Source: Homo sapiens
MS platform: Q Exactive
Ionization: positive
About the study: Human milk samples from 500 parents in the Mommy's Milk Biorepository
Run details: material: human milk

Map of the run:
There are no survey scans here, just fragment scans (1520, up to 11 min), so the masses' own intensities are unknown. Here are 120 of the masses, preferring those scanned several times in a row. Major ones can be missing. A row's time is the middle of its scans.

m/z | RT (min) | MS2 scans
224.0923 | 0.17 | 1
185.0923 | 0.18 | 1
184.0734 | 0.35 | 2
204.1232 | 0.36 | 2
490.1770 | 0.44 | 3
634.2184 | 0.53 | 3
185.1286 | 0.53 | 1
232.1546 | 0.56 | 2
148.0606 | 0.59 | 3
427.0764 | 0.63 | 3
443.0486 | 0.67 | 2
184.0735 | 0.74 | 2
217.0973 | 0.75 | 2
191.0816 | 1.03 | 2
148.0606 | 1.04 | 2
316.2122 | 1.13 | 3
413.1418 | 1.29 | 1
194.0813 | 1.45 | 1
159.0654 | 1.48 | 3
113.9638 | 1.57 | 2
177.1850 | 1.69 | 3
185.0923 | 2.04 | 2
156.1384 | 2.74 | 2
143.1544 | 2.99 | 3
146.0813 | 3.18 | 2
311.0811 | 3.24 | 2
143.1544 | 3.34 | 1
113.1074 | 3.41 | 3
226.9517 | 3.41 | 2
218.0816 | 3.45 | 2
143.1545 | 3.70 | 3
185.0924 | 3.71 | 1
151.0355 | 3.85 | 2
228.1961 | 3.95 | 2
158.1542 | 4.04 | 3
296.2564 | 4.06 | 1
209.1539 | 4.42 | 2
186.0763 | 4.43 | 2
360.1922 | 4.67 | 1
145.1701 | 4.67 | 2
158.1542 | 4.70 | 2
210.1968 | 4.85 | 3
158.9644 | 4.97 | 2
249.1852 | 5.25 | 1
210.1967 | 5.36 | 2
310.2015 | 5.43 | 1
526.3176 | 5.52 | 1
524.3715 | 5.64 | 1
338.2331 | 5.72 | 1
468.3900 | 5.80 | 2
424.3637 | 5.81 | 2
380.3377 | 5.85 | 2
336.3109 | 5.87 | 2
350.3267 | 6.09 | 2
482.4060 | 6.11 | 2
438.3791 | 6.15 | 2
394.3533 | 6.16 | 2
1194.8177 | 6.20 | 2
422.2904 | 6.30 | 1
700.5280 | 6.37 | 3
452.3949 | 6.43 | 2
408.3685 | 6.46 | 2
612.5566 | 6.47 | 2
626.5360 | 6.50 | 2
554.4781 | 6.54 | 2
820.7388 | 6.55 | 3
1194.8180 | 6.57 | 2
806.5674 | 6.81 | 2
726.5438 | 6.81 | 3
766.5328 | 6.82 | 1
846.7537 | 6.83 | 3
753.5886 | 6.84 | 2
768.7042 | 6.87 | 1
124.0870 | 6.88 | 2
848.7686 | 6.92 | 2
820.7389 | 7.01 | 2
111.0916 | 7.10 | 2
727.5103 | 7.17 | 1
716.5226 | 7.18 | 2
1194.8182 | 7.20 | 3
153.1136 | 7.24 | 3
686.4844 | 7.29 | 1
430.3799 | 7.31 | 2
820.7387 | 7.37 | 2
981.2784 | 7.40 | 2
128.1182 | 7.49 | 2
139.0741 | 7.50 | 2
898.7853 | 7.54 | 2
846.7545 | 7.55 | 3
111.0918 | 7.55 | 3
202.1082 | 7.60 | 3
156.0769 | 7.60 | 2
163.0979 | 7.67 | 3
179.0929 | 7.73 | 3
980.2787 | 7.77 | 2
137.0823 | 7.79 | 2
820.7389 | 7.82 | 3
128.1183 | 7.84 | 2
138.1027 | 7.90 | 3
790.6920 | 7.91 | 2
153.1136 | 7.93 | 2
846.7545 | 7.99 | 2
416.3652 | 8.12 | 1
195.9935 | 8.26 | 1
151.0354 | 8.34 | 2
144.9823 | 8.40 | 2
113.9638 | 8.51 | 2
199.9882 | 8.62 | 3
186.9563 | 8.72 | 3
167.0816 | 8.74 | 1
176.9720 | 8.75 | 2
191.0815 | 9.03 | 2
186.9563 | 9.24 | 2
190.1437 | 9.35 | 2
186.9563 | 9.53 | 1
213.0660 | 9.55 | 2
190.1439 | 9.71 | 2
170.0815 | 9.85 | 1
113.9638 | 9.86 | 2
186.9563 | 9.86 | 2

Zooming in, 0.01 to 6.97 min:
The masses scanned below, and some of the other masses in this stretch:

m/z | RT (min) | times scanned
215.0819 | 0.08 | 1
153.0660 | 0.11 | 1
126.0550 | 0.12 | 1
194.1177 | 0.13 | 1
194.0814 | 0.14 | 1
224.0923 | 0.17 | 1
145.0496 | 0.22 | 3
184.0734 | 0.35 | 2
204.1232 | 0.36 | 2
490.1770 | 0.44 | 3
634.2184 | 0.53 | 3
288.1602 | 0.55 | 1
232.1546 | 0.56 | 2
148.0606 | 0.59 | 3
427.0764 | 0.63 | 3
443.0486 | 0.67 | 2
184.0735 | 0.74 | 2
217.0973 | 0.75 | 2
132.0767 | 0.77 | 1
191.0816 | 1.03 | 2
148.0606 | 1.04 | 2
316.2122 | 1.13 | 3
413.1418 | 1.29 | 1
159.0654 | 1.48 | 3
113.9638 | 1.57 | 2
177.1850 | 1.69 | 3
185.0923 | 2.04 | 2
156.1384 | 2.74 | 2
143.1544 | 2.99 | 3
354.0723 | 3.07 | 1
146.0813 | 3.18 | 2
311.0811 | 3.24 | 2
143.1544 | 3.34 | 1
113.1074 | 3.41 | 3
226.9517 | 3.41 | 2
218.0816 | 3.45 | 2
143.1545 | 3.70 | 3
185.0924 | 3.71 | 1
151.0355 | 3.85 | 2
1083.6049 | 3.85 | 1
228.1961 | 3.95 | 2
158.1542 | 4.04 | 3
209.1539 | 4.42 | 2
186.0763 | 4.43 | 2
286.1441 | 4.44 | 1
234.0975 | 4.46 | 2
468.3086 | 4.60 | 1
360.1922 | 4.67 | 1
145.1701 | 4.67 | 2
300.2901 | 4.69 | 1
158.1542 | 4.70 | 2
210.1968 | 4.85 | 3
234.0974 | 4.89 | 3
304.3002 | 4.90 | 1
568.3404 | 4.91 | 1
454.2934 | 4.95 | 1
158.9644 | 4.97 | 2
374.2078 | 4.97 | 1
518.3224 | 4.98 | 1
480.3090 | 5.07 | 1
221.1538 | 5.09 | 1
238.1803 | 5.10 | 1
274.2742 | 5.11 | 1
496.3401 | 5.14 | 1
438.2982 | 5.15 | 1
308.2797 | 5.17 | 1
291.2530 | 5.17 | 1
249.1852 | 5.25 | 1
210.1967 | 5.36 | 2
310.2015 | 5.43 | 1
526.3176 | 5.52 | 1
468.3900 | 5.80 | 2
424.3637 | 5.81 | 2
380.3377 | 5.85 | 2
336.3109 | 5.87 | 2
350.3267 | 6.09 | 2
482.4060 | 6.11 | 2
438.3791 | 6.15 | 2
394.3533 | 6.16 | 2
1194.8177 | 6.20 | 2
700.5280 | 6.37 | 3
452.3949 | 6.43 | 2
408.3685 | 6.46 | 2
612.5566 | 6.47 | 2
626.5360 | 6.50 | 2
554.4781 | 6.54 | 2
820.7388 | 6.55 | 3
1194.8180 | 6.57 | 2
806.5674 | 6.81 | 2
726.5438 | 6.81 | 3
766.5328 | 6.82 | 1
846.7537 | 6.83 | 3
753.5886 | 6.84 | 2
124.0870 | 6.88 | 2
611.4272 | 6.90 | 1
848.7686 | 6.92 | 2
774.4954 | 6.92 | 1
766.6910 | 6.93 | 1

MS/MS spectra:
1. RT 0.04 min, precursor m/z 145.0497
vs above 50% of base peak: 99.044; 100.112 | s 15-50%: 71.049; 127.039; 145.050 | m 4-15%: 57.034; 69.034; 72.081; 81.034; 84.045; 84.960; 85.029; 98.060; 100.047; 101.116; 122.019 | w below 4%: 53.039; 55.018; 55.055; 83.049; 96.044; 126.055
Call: Ion formula C6H9O4+; adduct and structure open. Confidence 1.00.
Peak formulas, by exact mass:
57.034: C3H5O+
69.034: C4H5O+
71.049: C4H7O+
81.034: C5H5O+
85.029: C4H5O2+
99.044: C5H7O2+
127.039: C6H7O3+
145.050: C6H9O4+ (precursor)

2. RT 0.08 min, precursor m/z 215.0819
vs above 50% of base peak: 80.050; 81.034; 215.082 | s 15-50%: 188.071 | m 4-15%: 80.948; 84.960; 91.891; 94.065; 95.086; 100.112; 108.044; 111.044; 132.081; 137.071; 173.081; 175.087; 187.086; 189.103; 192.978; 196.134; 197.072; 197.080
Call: Ion formula C12H11N2O2+; adduct and structure open. Confidence 0.98.
Peak formulas, by exact mass:
80.050: C5H6N+
81.034: C5H5O+
94.065: C6H8N+
108.044: C6H6NO+
111.044: C6H7O2+
132.081: C9H10N+
187.086: C11H11N2O+
188.071: C11H10NO2+
197.072: C12H9N2O+
215.082: C12H11N2O2+ (precursor)

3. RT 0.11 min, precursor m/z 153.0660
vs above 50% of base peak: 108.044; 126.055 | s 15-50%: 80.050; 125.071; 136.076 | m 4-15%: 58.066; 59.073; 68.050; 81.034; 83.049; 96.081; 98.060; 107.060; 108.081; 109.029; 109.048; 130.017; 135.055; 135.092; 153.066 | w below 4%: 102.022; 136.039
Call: C7H9N2O2+; most likely C7H8N2O2 as [M+H]+. No structure assigned. Confidence 0.85.
Peak formulas, by exact mass:
68.050: C4H6N+
80.050: C5H6N+
81.034: C5H5O+
83.049: C5H7O+
98.060: C5H8NO+
107.060: C6H7N2+
108.044: C6H6NO+
109.029: C6H5O2+
125.071: C6H9N2O+
126.055: C6H8NO2+
135.055: C7H7N2O+
153.066: C7H9N2O2+ (precursor)

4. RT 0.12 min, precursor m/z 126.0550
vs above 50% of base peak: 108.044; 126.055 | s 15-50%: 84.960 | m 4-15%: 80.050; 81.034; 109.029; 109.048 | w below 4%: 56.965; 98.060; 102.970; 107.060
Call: C6H8NO2+; most likely C6H7NO2 as [M+H]+. No structure assigned. Confidence 0.96.
Chance of each structure for C6H7NO2 [M+H]+:
0.06 4-aminobenzene-1,3-diol, Nc1ccc(O)cc1O
0.06 4-Aminocatechol, Nc1ccc(O)c(O)c1
0.06 3-aminobenzene-1,2-diol, Nc1cccc(O)c1O
0.05 2-aminobenzene-1,3-diol, Nc1c(O)cccc1O
0.04 aminohydroquinone, Nc1cc(O)ccc1O
0.73 not listed
Peak formulas, by exact mass:
80.050: C5H6N+
81.034: C5H5O+
108.044: C6H6NO+
109.029: C6H5O2+
126.055: C6H8NO2+ (precursor)

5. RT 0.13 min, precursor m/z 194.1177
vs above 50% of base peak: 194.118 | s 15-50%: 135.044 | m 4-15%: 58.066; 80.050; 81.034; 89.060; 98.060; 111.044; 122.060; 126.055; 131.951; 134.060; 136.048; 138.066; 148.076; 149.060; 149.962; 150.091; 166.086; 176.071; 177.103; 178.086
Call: Ion formula C11H16NO2+; adduct and structure open. Confidence 0.99.
Chance of each structure:
0.21 (3-carboxyphenyl)methyl-trimethylazanium, C[N+](C)(C)Cc1cccc(C(=O)O)c1 as [M]+
0.15 (4-carboxyphenyl)methyl-trimethylazanium, C[N+](C)(C)Cc1ccc(C(=O)O)cc1 as [M]+
0.08 1,3-Benzodioxolylbutanamine, CCC(N)Cc1ccc2c(c1)OCO2 as [M+H]+
0.03 C[N+](C)(C)Cc1ccc2c(c1)OCO2 as [M]+ (in silico)
0.53 not listed
Peak formulas, by exact mass:
58.066: C3H8N+
80.050: C5H6N+
81.034: C5H5O+
98.060: C5H8NO+
111.044: C6H7O2+
122.060: C7H8NO+
126.055: C6H8NO2+
134.060: C8H8NO+
135.044: C8H7O2+
148.076: C9H10NO+
149.060: C9H9O2+
150.091: C9H12NO+
166.086: C9H12NO2+
178.086: C10H12NO2+
194.118: C11H16NO2+ (precursor)

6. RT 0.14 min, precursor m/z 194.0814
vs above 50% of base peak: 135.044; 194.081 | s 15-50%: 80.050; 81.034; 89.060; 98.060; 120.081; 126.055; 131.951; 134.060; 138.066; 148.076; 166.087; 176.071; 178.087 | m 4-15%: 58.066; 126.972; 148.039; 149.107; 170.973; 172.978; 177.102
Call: Ion formula C10H12NO3+; adduct and structure open. Confidence 0.99.
Peak formulas, by exact mass:
58.066: C3H8N+
80.050: C5H6N+
81.034: C5H5O+
89.060: C4H9O2+
98.060: C5H8NO+
120.081: C8H10N+
126.055: C6H8NO2+
134.060: C8H8NO+
135.044: C8H7O2+
148.039: C8H6NO2+
148.076: C9H10NO+
166.087: C9H12NO2+
176.071: C10H10NO2+
194.081: C10H12NO3+ (precursor)

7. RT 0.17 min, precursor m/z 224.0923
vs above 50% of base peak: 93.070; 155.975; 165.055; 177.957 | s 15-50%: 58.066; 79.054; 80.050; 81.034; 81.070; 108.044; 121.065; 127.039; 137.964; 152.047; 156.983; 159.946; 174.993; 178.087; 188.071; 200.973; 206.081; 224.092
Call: Ion formula C11H14NO4+; adduct and structure open. Confidence 0.98.
Peak formulas, by exact mass:
58.066: C3H8N+
79.054: C6H7+
80.050: C5H6N+
81.034: C5H5O+
81.070: C6H9+
93.070: C7H9+
108.044: C6H6NO+
121.065: C8H9O+
127.039: C6H7O3+
152.047: C8H8O3+•
165.055: C9H9O3+
178.087: C10H12NO2+
188.071: C11H10NO2+
206.081: C11H12NO3+
224.092: C11H14NO4+ (precursor)

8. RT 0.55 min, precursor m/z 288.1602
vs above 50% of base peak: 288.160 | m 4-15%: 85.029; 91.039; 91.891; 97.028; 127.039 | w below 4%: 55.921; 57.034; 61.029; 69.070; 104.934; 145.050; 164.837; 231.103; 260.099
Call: By mass alone: 127.039 C6H7O3+, 97.028 C5H5O2+, 91.039 C3H7O3+, 85.029 C4H5O2+, 69.070 C5H9+, 61.029 C2H5O2+. No formula scored well. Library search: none.

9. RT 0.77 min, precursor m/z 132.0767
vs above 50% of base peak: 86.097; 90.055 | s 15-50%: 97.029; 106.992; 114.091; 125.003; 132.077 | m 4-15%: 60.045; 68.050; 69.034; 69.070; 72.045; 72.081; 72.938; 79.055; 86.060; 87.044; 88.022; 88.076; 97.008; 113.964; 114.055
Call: C4H10N3O2+; most likely C4H9N3O2 as [M+H]+. No structure assigned.

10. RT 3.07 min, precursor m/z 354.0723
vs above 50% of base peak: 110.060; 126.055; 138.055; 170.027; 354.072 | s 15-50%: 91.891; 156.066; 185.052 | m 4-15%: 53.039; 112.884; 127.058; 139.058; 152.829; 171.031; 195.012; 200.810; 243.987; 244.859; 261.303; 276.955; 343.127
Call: Tentatively 4'-O-Demethyl pantoprazole sulfide, COc1c(CSc2nc3ccc(OC(F)F)cc3[nH]2)[nH]ccc1=O (C15H13F2N3O3S, [M+H]+). Confidence 0.69.
Chance of each structure for C15H13F2N3O3S [M+H]+:
0.69 4'-O-Demethyl pantoprazole sulfide, COc1c(CSc2nc3ccc(OC(F)F)cc3[nH]2)[nH]ccc1=O
0.31 not listed
Peak formulas, by exact mass:
53.039: C4H5+
110.060: C6H8NO+
126.055: C6H8NO2+
138.055: C7H8NO2+
170.027: C7H8NO2S+
185.052: C8H7F2N2O+
195.012: C9H7O3S+
354.072: C15H14F2N3O3S+ (precursor)

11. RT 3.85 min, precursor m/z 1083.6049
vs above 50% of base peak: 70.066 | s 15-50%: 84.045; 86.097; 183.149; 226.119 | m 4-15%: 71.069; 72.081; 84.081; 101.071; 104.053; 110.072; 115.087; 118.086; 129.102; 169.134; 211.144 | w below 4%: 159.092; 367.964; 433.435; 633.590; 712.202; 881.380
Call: By mass alone: 169.134 C9H17N2O+, 129.102 C6H13N2O+, 115.087 C5H11N2O+, 110.072 C5H8N3+, 101.071 C4H9N2O+, 86.097 C5H12N+, 84.045 C4H6NO+, 72.081 C4H10N+, 70.066 C4H8N+. No formula scored well. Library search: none.

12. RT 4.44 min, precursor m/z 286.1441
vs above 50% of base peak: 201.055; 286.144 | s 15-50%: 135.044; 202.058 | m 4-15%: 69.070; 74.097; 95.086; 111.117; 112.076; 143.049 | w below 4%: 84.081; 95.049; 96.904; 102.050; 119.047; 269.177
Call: C17H19NO3, [M+H]+: Piperine or an isomer (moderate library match). O=C(C=CC=Cc1ccc2c(c1)OCO2)N1CCCCC1.
Peak formulas, by exact mass:
69.070: C5H9+
84.081: C5H10N+
112.076: C6H10NO+
135.044: C8H7O2+
143.049: C10H7O+
201.055: C12H9O3+
286.144: C17H20NO3+ (precursor)

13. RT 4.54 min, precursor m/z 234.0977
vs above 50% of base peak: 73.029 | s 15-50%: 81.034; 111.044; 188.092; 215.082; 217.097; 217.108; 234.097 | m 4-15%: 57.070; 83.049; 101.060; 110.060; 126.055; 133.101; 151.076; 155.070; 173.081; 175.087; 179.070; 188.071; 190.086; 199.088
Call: Ion formula C9H16NO6+; adduct and structure open. Confidence 0.97.
Chance of each structure for C9H15NO6 [M+H]+:
0.16 2-[bis(2-formyloxyethyl)amino]ethyl formate, O=COCCN(CCOC=O)CCOC=O
0.04 2-[(1-carboxy-2-methylpropyl)amino]butanedioic acid, CC(C)C(NC(CC(=O)O)C(=O)O)C(=O)O
0.03 2-[[(1S)-1-carboxyethyl]amino]hexanedioic acid, CC(NC(CCCC(=O)O)C(=O)O)C(=O)O
0.77 not listed
Peak formulas, by exact mass:
57.070: C4H9+
73.029: C3H5O2+
81.034: C5H5O+
83.049: C5H7O+
101.060: C5H9O2+
110.060: C6H8NO+
111.044: C6H7O2+
126.055: C6H8NO2+
155.070: C8H11O3+
173.081: C8H13O4+
188.092: C8H14NO4+
234.097: C9H16NO6+ (precursor)

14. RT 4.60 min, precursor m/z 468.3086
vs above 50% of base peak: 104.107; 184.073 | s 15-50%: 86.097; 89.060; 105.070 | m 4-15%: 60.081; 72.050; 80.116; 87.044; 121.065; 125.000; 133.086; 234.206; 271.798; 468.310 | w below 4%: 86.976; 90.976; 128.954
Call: Level 3: LPC 14:0 | C22H46NO7P | [M+H]+. The spectrum gives chain length, not branching or attachment site.
Peak formulas, by exact mass:
60.081: C3H10N+
86.097: C5H12N+
87.044: C4H7O2+
89.060: C4H9O2+
104.107: C5H14NO+
105.070: C8H9+
121.065: C8H9O+
125.000: C2H6O4P+
133.086: C6H13O3+
184.073: C5H15NO4P+
234.206: C12H28NO3+
468.310: C22H47NO7P+ (precursor)

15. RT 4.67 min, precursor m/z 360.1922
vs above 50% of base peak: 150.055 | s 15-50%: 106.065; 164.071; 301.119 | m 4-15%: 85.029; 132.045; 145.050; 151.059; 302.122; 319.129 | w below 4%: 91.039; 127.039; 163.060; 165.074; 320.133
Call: C19H26N3O4+; most likely C19H22N2O4 as [M+NH4]+. No structure assigned. Confidence 0.98. Class: Benzene and substituted derivatives.
Chance of each structure for C19H22N2O4 [M+NH4]+:
0.21 COC(=O)Nc1ccc(Cc2ccc(NC(=O)OC(C)C)cc2)cc1 (in silico)
0.05 CCCOC(=O)Nc1ccc(Cc2ccc(NC(=O)OC)cc2)cc1
0.74 not listed
Peak formulas, by exact mass:
85.029: C4H5O2+
106.065: C7H8N+
132.045: C8H6NO+
145.050: C6H9O4+
150.055: C8H8NO2+
164.071: C9H10NO2+
301.119: C16H17N2O4+

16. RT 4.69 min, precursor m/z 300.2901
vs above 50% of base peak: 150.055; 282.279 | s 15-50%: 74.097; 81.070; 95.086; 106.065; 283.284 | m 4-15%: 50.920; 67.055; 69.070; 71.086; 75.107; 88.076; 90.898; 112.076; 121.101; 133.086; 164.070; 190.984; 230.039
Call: Ion formula C18H38NO2+; adduct and structure open. Confidence 1.00.
Peak formulas, by exact mass:
67.055: C5H7+
69.070: C5H9+
71.086: C5H11+
74.097: C4H12N+
81.070: C6H9+
88.076: C4H10NO+
95.086: C7H11+
112.076: C6H10NO+
121.101: C9H13+
282.279: C18H36NO+

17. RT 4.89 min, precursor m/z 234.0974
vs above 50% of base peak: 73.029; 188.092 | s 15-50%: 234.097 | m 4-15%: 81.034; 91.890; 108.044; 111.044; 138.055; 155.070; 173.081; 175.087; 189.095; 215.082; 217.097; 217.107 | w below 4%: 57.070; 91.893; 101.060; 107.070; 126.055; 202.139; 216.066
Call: Ion formula C9H16NO6+; adduct and structure open. Confidence 0.97.
Chance of each structure for C9H15NO6 [M+H]+:
0.17 2-[bis(2-formyloxyethyl)amino]ethyl formate, O=COCCN(CCOC=O)CCOC=O
0.04 2-[(1-carboxy-2-methylpropyl)amino]butanedioic acid, CC(C)C(NC(CC(=O)O)C(=O)O)C(=O)O
0.03 2-[[(1S)-1-carboxyethyl]amino]hexanedioic acid, CC(NC(CCCC(=O)O)C(=O)O)C(=O)O
0.76 not listed
Peak formulas, by exact mass:
73.029: C3H5O2+
81.034: C5H5O+
108.044: C6H6NO+
111.044: C6H7O2+
138.055: C7H8NO2+
155.070: C8H11O3+
173.081: C8H13O4+
188.092: C8H14NO4+
234.097: C9H16NO6+ (precursor)

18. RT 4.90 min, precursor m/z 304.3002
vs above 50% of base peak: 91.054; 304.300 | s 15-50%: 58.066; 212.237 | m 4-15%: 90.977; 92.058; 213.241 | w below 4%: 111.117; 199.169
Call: [M]+ of C21H38N: Benzododecinium, CCCCCCCCCCCC[N+](C)(C)Cc1ccccc1, or an isomer much like it. Confidence 0.95.
Peak formulas, by exact mass:
58.066: C3H8N+
91.054: C7H7+
212.237: C14H30N+
304.300: C21H38N+ (precursor)

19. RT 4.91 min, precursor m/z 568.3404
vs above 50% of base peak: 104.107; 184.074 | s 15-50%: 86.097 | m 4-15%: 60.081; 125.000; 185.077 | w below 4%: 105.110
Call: Level 3: LPC 22:6 | C30H50NO7P | [M+H]+. Double-bond position and branching are not determined.
Peak formulas, by exact mass:
60.081: C3H10N+
86.097: C5H12N+
104.107: C5H14NO+
125.000: C2H6O4P+
184.074: C5H15NO4P+

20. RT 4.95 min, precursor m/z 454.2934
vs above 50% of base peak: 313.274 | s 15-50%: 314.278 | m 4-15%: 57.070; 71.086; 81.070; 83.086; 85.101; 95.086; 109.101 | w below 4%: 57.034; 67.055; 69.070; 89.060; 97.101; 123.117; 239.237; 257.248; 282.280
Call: Lipid: LPE 16:0 (C21H44NO7P, [M+H]+).
Peak formulas, by exact mass:
57.070: C4H9+
71.086: C5H11+
81.070: C6H9+
83.086: C6H11+
85.101: C6H13+
95.086: C7H11+
109.101: C8H13+
313.274: C19H37O3+

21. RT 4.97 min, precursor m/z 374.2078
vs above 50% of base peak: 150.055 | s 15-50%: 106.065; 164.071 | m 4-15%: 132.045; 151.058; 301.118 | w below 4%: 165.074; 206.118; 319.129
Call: C20H28N3O4+; most likely C20H24N2O4 as [M+NH4]+. No structure assigned. Confidence 0.98. Class: Benzene and substituted derivatives.
Chance of each structure for C20H24N2O4 [M+NH4]+:
0.10 COC(=O)Nc1ccc(Cc2ccc(NC(=O)OC(C)(C)C)cc2)cc1 (in silico)
0.05 CCCCOC(=O)Nc1ccc(Cc2ccc(NC(=O)OC)cc2)cc1
0.85 not listed
Peak formulas, by exact mass:
106.065: C7H8N+
132.045: C8H6NO+
150.055: C8H8NO2+
164.071: C9H10NO2+
301.118: C16H17N2O4+

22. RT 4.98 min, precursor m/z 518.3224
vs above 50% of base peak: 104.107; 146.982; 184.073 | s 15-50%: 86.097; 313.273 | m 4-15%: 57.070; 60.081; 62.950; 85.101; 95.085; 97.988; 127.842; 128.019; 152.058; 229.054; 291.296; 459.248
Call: Ion formula C24H50NNaO7P+; adduct and structure open. Confidence 1.00. Class: Glycerophospholipids.
Peak formulas, by exact mass:
57.070: C4H9+
60.081: C3H10N+
85.101: C6H13+
86.097: C5H12N+
95.085: C7H11+
97.988: C3NO3+
104.107: C5H14NO+
146.982: C2H5NaO4P+
313.273: C19H37O3+
459.248: C21H41NaO7P+

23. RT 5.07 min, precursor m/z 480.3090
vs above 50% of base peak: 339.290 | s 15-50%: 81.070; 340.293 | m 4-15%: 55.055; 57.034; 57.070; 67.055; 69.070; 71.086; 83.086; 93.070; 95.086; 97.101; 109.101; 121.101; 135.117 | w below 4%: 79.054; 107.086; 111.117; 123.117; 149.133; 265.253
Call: [M+H]+ of LPE 18:1, C23H46NO7P (rule-based lipid annotation). The chain is known only by its carbons and double bonds.
Peak formulas, by exact mass:
55.055: C4H7+
57.034: C3H5O+
57.070: C4H9+
67.055: C5H7+
69.070: C5H9+
71.086: C5H11+
81.070: C6H9+
83.086: C6H11+
93.070: C7H9+
95.086: C7H11+
97.101: C7H13+
109.101: C8H13+
121.101: C9H13+
135.117: C10H15+
339.290: C21H39O3+

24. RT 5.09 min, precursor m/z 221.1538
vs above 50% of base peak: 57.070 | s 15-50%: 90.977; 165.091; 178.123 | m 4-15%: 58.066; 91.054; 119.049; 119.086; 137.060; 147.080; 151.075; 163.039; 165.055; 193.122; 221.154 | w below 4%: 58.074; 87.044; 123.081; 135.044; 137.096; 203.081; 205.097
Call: Likely 2,6-Di-tert-butyl-1,4-benzoquinone, CC(C)(C)C1=CC(=O)C=C(C(C)(C)C)C1=O (C14H20O2, [M+H]+). Confidence 0.82.
Chance of each structure for C14H20O2 [M+H]+:
0.82 2,6-Di-tert-butyl-1,4-benzoquinone, CC(C)(C)C1=CC(=O)C=C(C(C)(C)C)C1=O
0.07 CC(C)(C)C1=CC(=O)C(C(C)(C)C)=CC1=O
0.11 not listed
Peak formulas, by exact mass:
57.070: C4H9+ (*C(C)(C)C)
91.054: C7H7+
119.049: C8H7O+
119.086: C9H11+
137.060: C8H9O2+
147.080: C10H11O+
151.075: C9H11O2+
165.091: C10H13O2+ (*C1=CC(=O)C=C(C(C)(C)C)C1=O)
193.122: C12H17O2+
221.154: C14H21O2+ (precursor)

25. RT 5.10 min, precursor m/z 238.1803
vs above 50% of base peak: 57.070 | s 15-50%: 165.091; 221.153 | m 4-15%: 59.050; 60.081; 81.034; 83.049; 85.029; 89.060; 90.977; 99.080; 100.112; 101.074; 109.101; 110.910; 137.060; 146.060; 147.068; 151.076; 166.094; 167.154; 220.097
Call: Elutes with scan 24, and together they fit one molecule, C14H20O2, as [M+H]+ there and [M+NH4]+ here. So this ion is probably C14H24NO2+.
Peak formulas, by exact mass:
57.070: C4H9+
59.050: C3H7O+
81.034: C5H5O+
83.049: C5H7O+
85.029: C4H5O2+
99.080: C6H11O+
109.101: C8H13+
137.060: C8H9O2+
151.076: C9H11O2+
165.091: C10H13O2+
221.153: C14H21O2+

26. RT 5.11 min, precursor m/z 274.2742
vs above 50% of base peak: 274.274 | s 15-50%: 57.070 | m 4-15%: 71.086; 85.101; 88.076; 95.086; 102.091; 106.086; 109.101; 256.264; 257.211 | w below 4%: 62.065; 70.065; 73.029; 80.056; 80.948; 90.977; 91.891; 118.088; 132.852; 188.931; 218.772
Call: C16H35NO2, [M+H]+: Lauryldiethanolamine or an isomer (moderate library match). CCCCCCCCCCCCN(CCO)CCO Branching and double-bond position are not determined by this spectrum.
Peak formulas, by exact mass:
57.070: C4H9+
70.065: C4H8N+
71.086: C5H11+
85.101: C6H13+
88.076: C4H10NO+
102.091: C5H12NO+
106.086: C4H12NO2+
256.264: C16H34NO+
274.274: C16H36NO2+ (precursor)

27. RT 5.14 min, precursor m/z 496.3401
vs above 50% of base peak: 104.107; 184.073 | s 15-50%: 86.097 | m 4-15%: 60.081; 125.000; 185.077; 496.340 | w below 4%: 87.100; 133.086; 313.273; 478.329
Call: Fragments are those of a lysophosphatidylcholine. Mass fits LPC 16:0, C24H50NO7P, as [M+H]+.
Peak formulas, by exact mass:
60.081: C3H10N+
86.097: C5H12N+
104.107: C5H14NO+
125.000: C2H6O4P+
184.073: C5H15NO4P+
496.340: C24H51NO7P+ (precursor)

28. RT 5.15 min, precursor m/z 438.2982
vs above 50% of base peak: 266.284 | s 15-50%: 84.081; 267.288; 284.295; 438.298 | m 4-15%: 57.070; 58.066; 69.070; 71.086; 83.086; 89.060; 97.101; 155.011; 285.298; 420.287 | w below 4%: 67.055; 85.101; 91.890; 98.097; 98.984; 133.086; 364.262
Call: [M+H]+ of C21H44NO6P. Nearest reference: LPE O-16:1; the fit is partial. Double-bond position and branching are not determined.
Peak formulas, by exact mass:
83.086: C6H11+
84.081: C5H10N+
85.101: C6H13+
97.101: C7H13+
98.097: C6H12N+
98.984: H4O4P+
155.011: C3H8O5P+
266.284: C18H36N+
284.295: C18H38NO+
364.262: C18H39NO4P+
438.298: C21H45NO6P+ (precursor)

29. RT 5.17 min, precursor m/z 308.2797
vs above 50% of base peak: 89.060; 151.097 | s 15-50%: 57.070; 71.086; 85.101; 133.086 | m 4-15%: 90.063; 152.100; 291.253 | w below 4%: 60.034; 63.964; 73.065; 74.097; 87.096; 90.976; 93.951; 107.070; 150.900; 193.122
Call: C16H38NO4+; most likely C16H34O4 as [M+NH4]+. No structure assigned. Confidence 0.98.
Chance of each structure for C16H34O4 [M+NH4]+:
0.49 2-[2-(2-decoxyethoxy)ethoxy]ethanol, CCCCCCCCCCOCCOCCOCCO
0.14 2-[2-[2-(8-methylnonoxy)ethoxy]ethoxy]ethanol, CC(C)CCCCCCCOCCOCCOCCO
0.06 2-[2-[2-(3-methylnonoxy)ethoxy]ethoxy]ethanol, CCCCCCC(C)CCOCCOCCOCCO
0.04 2-[2-[2-(7-methylnonoxy)ethoxy]ethoxy]ethanol, CCC(C)CCCCCCOCCOCCOCCO
0.27 not listed
Peak formulas, by exact mass:
57.070: C4H9+
71.086: C5H11+
85.101: C6H13+
151.097: C6H15O4+
291.253: C16H35O4+

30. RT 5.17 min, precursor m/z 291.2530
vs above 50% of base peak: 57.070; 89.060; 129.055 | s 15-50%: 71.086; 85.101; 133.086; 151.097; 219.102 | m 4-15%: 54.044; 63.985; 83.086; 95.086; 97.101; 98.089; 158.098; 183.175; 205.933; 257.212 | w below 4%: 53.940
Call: Appears at about the same time as scan 29, and the two masses fit one molecule, C16H34O4, as [M+NH4]+ there and [M+H]+ here. [M+H]+ of C16H34O4; a weak lead is 2-[2-(2-decoxyethoxy)ethoxy]ethanol, CCCCCCCCCCOCCOCCOCCO or something close to it. Confidence 0.66.
Peak formulas, by exact mass:
57.070: C4H9+
71.086: C5H11+
83.086: C6H11+
85.101: C6H13+
95.086: C7H11+
97.101: C7H13+
151.097: C6H15O4+
257.212: C15H29O3+

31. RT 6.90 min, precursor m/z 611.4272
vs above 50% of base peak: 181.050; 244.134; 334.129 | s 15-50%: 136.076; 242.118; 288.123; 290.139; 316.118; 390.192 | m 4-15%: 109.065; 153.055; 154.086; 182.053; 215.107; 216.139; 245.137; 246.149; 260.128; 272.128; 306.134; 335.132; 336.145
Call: By mass alone: 154.086 C8H12NO2+, 153.055 C8H9O3+, 136.076 C8H10NO+, 109.065 C7H9O+. No formula scored well. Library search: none.

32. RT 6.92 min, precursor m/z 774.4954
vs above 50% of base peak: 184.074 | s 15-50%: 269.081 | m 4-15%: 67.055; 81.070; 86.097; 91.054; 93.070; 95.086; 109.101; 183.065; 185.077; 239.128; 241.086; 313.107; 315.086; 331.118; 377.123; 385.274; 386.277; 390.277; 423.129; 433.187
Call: By mass alone: 95.086 C7H11+, 93.070 C7H9+, 91.054 C7H7+, 86.097 C5H12N+, 81.070 C6H9+, 67.055 C5H7+. No formula scored well. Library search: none.

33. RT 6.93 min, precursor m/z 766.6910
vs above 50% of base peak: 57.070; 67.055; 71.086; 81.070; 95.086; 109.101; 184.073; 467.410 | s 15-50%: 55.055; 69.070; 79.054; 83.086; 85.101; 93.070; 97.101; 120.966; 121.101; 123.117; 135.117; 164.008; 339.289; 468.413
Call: By mass alone: 135.117 C10H15+, 123.117 C9H15+, 121.101 C9H13+, 109.101 C8H13+, 97.101 C7H13+, 95.086 C7H11+, 93.070 C7H9+, 85.101 C6H13+, 83.086 C6H11+, 81.070 C6H9+, 79.054 C6H7+, 71.086 C5H11+, 69.070 C5H9+, 67.055 C5H7+, 57.070 C4H9+, 55.055 C4H7+. No formula scored well. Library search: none.

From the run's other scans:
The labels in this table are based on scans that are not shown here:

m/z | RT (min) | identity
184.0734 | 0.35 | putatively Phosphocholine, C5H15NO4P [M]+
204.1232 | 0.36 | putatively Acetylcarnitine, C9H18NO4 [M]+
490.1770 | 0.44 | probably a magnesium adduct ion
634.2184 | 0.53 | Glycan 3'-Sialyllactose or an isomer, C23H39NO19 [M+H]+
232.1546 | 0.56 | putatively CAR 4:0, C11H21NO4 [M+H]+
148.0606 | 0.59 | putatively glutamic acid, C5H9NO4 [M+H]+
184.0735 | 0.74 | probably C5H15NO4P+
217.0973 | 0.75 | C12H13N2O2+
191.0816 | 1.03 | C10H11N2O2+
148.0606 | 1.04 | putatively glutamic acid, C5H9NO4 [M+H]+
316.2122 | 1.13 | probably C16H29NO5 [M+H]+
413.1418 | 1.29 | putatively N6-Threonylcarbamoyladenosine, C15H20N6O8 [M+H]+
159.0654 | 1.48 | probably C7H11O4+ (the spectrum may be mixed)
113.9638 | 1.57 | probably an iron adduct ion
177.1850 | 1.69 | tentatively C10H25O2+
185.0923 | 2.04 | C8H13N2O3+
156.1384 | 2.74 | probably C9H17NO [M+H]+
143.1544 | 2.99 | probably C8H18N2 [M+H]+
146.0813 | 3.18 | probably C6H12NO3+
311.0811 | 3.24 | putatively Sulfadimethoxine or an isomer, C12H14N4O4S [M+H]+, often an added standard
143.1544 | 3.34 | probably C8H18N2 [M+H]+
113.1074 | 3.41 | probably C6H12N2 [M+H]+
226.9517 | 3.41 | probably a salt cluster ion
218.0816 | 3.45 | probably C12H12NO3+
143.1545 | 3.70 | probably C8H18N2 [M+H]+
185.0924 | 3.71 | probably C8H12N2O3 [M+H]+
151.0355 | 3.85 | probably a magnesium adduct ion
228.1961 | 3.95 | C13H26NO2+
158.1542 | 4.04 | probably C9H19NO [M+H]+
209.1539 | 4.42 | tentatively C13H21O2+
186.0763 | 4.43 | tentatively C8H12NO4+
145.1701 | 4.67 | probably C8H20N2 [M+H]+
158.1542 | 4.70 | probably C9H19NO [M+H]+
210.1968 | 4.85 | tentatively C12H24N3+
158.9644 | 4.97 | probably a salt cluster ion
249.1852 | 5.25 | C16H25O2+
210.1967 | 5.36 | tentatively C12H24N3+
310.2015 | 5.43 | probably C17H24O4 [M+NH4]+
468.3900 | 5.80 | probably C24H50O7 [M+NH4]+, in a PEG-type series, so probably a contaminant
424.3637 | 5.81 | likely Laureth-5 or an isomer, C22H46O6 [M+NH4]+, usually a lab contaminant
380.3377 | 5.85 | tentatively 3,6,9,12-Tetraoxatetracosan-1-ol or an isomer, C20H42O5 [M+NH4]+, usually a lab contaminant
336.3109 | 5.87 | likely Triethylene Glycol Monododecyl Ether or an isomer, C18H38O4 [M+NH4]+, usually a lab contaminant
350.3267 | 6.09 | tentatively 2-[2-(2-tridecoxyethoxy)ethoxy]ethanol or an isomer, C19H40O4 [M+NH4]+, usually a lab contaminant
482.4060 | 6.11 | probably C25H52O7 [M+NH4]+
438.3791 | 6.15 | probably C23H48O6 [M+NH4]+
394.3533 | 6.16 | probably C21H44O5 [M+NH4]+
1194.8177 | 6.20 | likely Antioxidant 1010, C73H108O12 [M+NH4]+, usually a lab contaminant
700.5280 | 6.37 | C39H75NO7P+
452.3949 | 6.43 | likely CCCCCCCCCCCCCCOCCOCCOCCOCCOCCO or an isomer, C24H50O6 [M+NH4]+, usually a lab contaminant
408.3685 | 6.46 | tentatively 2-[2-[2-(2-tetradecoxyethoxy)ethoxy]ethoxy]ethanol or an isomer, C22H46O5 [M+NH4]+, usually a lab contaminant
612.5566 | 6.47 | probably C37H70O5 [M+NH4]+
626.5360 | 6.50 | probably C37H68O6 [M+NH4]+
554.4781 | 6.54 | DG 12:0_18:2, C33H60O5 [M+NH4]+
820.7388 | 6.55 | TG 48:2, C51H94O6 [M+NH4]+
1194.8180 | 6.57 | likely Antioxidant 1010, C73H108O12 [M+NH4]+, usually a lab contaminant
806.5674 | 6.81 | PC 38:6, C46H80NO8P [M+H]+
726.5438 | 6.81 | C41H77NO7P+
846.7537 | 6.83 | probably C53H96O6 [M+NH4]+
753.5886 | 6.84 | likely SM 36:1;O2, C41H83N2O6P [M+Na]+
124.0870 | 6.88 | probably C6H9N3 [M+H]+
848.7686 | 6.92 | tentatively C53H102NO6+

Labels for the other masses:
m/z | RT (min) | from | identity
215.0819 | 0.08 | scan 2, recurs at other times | C12H11N2O2+ (perhaps background, or a peak's tail)
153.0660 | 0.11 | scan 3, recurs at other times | probably C7H8N2O2 [M+H]+ (perhaps background, or a peak's tail)
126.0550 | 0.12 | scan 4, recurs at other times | probably C6H7NO2 [M+H]+ (perhaps background, or a peak's tail)
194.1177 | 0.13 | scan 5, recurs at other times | C11H16NO2+ (perhaps background, or a peak's tail)
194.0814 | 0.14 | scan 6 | C10H12NO3+
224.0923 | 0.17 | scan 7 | C11H14NO4+
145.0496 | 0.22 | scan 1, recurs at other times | C6H9O4+ (perhaps background, or a peak's tail)
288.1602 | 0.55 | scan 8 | unknown
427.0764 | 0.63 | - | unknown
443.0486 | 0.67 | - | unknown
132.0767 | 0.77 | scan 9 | probably C4H9N3O2 [M+H]+
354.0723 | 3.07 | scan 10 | tentatively 4'-O-Demethyl pantoprazole sulfide, C15H13F2N3O3S [M+H]+
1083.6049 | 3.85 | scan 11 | unknown
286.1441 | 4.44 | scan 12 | tentatively Piperine or an isomer, C17H19NO3 [M+H]+
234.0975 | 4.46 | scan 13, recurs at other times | C9H16NO6+ (perhaps background, or a peak's tail)
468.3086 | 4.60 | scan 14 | LPC 14:0, C22H46NO7P [M+H]+
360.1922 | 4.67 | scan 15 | probably C19H22N2O4 [M+NH4]+
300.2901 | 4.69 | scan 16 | C18H38NO2+
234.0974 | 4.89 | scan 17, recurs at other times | C9H16NO6+ (perhaps background, or a peak's tail)
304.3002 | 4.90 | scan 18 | Benzododecinium or an isomer, C21H38N [M]+, usually a lab contaminant
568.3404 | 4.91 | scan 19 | LPC 22:6, C30H50NO7P [M+H]+
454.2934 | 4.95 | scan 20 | LPE 16:0, C21H44NO7P [M+H]+
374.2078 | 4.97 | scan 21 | probably C20H24N2O4 [M+NH4]+
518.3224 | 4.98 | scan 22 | C24H50NNaO7P+
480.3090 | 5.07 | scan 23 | LPE 18:1, C23H46NO7P [M+H]+
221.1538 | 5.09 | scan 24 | likely 2,6-Di-tert-butyl-1,4-benzoquinone, C14H20O2 [M+H]+, usually a lab contaminant
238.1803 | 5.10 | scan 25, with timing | probably [M+NH4]+ of the molecule that gives 221.1538 (likely 2,6-Di-tert-butyl-1,4-benzoquinone), usually a lab contaminant
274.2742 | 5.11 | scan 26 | tentatively Lauryldiethanolamine or an isomer, C16H35NO2 [M+H]+, usually a lab contaminant
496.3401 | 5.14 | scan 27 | LPC 16:0, C24H50NO7P [M+H]+
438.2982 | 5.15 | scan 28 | tentatively LPE O-16:1 or an isomer, C21H44NO6P [M+H]+
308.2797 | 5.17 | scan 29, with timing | probably [M+NH4]+ of the molecule that gives 291.2530 (tentatively 2-[2-(2-decoxyethoxy)ethoxy]ethanol or an isomer), usually a lab contaminant
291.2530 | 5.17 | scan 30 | tentatively 2-[2-(2-decoxyethoxy)ethoxy]ethanol or an isomer, C16H34O4 [M+H]+, usually a lab contaminant
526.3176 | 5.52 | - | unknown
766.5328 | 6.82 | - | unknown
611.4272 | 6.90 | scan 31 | unknown
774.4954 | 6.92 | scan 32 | unknown
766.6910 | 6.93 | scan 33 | unknown

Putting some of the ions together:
- At 5.09 min, 2 masses probably come from one molecule, likely 2,6-Di-tert-butyl-1,4-benzoquinone (C14H20O2), usually a lab contaminant: 221.1538 [M+H]+ and 238.1803 [M+NH4]+.
- At 5.17 min, 2 masses probably come from one molecule, tentatively 2-[2-(2-decoxyethoxy)ethoxy]ethanol or an isomer (C16H34O4), usually a lab contaminant: 291.2530 [M+H]+ and 308.2797 [M+NH4]+.